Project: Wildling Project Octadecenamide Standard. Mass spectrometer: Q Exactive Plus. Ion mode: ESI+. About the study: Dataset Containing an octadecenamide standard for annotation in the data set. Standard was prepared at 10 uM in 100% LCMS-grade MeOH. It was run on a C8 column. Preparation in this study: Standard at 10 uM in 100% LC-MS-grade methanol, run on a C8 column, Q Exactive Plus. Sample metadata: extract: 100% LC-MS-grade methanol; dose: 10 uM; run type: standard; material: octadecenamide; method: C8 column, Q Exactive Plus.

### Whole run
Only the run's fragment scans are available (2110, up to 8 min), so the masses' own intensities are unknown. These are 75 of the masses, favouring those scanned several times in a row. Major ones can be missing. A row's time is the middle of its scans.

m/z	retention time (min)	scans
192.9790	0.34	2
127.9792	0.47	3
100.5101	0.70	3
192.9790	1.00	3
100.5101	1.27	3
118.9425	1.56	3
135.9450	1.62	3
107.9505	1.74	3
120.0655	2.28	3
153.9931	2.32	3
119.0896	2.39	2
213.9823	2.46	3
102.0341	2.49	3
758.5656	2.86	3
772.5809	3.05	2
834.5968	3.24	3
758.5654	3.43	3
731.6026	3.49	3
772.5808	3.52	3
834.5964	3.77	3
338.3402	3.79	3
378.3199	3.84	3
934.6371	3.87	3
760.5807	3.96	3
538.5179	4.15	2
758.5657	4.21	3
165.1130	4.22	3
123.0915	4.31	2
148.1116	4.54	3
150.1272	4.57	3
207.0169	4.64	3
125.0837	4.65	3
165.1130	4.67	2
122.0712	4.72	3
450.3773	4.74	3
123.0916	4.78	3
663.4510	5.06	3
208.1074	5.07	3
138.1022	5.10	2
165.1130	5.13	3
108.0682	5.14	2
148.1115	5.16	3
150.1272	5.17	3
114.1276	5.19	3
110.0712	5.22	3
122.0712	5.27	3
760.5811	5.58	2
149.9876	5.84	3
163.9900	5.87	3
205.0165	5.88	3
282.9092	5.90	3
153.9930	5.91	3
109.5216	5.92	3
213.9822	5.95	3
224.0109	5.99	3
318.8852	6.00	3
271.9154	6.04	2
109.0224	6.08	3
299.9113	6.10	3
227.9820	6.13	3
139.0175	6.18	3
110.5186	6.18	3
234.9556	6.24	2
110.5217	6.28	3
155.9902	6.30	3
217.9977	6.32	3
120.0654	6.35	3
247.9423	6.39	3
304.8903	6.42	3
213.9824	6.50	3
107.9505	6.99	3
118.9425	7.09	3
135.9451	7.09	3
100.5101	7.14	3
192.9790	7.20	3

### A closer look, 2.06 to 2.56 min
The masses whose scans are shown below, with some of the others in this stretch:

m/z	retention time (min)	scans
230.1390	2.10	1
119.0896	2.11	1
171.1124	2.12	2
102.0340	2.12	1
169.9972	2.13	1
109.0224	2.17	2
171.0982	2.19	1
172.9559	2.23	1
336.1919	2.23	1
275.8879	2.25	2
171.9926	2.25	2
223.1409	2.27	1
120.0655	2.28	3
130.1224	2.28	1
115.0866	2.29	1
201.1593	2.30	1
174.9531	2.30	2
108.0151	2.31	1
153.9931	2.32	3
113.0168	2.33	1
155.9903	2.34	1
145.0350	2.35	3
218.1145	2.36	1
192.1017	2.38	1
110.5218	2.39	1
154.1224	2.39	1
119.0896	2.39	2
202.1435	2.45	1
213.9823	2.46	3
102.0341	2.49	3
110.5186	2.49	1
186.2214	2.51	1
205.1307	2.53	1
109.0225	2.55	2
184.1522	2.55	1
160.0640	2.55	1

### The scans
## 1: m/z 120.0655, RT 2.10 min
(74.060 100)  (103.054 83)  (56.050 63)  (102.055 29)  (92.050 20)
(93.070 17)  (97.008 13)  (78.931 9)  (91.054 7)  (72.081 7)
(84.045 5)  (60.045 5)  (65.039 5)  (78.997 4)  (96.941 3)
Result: Likely formula C4H9NO3 ([M+H]+, ion C4H10NO3+). Class: Carboxylic acids and derivatives.
Peak assignments:
- 56.050 C3H6N+ (CH2O2 + H2O lost)
- 60.045 C2H6NO+ (C2H4O2 lost)
- 74.060 C3H8NO+ (CH2O2 lost)
- 84.045 C4H6NO+ (2 H2O lost)
- 102.055 C4H8NO2+ (H2O lost)
Structure candidates for C4H9NO3 [M+H]+, most likely first:
- threonine, CC(O)C(N)C(=O)O, p=33%
- O=C(O)CNCCO, p=7%
- something else, p=60%

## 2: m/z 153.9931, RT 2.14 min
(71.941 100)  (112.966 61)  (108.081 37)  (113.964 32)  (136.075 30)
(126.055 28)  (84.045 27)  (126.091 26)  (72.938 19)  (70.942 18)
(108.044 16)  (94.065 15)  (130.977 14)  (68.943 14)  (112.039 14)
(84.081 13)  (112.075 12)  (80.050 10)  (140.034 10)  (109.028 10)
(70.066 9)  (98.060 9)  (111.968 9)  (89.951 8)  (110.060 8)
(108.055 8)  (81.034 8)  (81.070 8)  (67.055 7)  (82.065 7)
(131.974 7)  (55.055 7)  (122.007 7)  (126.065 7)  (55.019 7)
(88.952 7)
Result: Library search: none. Formula: undetermined.

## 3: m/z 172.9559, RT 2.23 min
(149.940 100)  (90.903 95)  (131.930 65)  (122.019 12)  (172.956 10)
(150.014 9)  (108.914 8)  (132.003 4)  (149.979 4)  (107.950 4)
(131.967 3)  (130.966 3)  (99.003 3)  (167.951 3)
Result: Reads as inorganic or metal-containing ion.

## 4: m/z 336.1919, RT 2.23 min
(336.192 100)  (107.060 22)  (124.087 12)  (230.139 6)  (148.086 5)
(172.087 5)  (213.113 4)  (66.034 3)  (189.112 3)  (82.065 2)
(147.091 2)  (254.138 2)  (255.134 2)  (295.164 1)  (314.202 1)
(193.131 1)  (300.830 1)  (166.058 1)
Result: Likely formula C18H21N7 ([M+H]+, ion C18H22N7+).
Peak assignments:
- 66.034 C4H4N+
- 82.065 C5H8N+
- 107.060 C6H7N2+
- 124.087 C6H10N3+
- 147.091 C9H11N2+
- 148.086 C8H10N3+
- 172.087 C10H10N3+
- 189.112 C10H13N4+
- 213.113 C12H13N4+
- 230.139 C12H16N5+
- 255.134 C13H15N6+ (C5H7N lost)
- 336.192 precursor

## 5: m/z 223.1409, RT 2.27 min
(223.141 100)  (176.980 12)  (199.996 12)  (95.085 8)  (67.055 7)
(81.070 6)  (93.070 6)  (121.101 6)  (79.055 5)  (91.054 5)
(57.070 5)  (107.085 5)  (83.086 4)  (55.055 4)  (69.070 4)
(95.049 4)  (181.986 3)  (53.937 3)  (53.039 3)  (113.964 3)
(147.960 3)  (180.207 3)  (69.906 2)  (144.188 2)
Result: The ion is C10H20N2NaO2+. This ion alone may not settle the call.
Peak assignments:
- 53.039 C4H5+
- 55.055 C4H7+
- 57.070 C4H9+
- 67.055 C5H7+
- 69.070 C5H9+
- 79.055 C6H7+
- 81.070 C6H9+
- 83.086 C6H11+
- 91.054 C7H7+
- 93.070 C7H9+
- 95.049 C6H7O+
- 95.085 C7H11+
- 107.085 C8H11+
- 121.101 C9H13+
- 223.141 precursor

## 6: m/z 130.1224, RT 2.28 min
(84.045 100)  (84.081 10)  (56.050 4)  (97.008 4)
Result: Best ion formula, uncertain: C7H16NO+. Much of the strong signal is not assigned to this ion.

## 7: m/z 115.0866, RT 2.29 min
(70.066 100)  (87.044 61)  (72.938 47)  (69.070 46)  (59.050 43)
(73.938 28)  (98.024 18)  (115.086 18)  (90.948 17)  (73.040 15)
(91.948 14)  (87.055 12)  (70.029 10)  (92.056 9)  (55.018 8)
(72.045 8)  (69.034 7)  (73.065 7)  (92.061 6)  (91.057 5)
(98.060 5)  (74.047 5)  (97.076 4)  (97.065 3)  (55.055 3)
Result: Likely formula C5H10N2O ([M+H]+, ion C5H11N2O+).

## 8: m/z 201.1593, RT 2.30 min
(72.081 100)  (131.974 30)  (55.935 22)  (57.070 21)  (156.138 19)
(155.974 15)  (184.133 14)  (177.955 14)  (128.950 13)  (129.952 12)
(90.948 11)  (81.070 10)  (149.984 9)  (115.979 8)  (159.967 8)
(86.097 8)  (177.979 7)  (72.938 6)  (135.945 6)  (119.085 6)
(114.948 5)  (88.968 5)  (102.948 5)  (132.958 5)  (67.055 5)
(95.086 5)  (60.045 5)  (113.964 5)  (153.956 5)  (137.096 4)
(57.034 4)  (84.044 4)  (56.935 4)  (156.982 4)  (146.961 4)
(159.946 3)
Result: The ion is C10H21N2O2+.
Peak assignments:
- 57.034 C3H5O+
- 57.070 C4H9+
- 60.045 C2H6NO+
- 67.055 C5H7+
- 72.081 C4H10N+
- 81.070 C6H9+
- 84.044 C4H6NO+
- 86.097 C5H12N+
- 95.086 C7H11+
- 119.085 C9H11+
- 137.096 C9H13O+
- 156.138 C9H18NO+ (CH3NO lost)
- 184.133 C10H18NO2+ (NH3 lost)

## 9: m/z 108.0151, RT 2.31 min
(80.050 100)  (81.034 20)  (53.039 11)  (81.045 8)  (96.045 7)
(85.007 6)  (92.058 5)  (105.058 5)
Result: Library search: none. Formula: undetermined.

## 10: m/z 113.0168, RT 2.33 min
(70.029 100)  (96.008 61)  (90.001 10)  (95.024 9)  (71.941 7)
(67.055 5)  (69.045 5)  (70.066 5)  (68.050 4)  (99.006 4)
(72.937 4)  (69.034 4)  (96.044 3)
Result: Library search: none. Formula: undetermined.

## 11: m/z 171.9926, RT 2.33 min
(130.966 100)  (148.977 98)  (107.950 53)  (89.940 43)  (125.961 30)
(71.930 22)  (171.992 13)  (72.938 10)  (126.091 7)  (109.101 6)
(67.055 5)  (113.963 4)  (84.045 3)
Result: Reads as inorganic or metal-containing ion.

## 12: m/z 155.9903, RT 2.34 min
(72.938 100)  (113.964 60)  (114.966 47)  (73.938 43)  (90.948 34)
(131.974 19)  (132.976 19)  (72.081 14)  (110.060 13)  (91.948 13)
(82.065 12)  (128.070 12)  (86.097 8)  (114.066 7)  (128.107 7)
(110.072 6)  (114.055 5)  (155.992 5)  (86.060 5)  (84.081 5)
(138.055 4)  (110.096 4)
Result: Reads as inorganic or metal-containing ion.

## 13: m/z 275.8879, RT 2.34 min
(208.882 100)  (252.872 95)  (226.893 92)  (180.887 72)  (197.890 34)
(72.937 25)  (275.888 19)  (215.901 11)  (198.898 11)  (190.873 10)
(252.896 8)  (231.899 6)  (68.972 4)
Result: Reads as inorganic or metal-containing ion.

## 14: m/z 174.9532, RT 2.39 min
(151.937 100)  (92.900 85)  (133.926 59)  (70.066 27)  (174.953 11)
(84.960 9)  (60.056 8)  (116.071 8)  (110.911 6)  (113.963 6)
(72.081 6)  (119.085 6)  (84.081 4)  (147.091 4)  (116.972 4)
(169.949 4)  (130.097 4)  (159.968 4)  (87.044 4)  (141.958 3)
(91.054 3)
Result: Reads as inorganic or metal-containing ion.

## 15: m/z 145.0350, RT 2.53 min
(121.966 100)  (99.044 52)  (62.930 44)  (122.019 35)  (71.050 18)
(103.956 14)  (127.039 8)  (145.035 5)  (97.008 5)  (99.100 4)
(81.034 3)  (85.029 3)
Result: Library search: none. Formula: undetermined.

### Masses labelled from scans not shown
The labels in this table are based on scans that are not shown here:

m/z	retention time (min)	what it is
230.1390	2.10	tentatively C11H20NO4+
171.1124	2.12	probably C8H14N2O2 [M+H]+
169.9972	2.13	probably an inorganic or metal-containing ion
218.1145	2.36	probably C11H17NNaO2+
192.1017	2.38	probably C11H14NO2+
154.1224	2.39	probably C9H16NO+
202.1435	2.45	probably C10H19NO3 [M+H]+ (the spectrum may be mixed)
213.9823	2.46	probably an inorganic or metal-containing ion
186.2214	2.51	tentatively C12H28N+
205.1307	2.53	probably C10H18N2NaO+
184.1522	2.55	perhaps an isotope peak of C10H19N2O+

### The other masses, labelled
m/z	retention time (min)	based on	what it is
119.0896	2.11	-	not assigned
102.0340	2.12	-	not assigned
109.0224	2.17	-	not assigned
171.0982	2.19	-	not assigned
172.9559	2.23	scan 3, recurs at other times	probably an inorganic or metal-containing ion (perhaps background, or a peak's tail)
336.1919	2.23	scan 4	probably C18H21N7 [M+H]+
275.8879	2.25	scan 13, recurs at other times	probably an inorganic or metal-containing ion (perhaps background, or a peak's tail)
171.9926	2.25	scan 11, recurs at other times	probably an inorganic or metal-containing ion (perhaps background, or a peak's tail)
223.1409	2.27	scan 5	probably C10H20N2NaO2+
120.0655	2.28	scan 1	probably C4H9NO3 [M+H]+
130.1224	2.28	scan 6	tentatively C7H16NO+ (the spectrum may be mixed)
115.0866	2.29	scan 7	probably C5H10N2O [M+H]+
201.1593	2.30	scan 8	C10H21N2O2+
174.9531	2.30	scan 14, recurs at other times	probably an inorganic or metal-containing ion (perhaps background, or a peak's tail)
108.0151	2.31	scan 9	not assigned
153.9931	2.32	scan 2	not assigned
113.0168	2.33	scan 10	not assigned
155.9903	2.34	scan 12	probably an inorganic or metal-containing ion
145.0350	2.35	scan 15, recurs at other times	not assigned (perhaps background, or a peak's tail)
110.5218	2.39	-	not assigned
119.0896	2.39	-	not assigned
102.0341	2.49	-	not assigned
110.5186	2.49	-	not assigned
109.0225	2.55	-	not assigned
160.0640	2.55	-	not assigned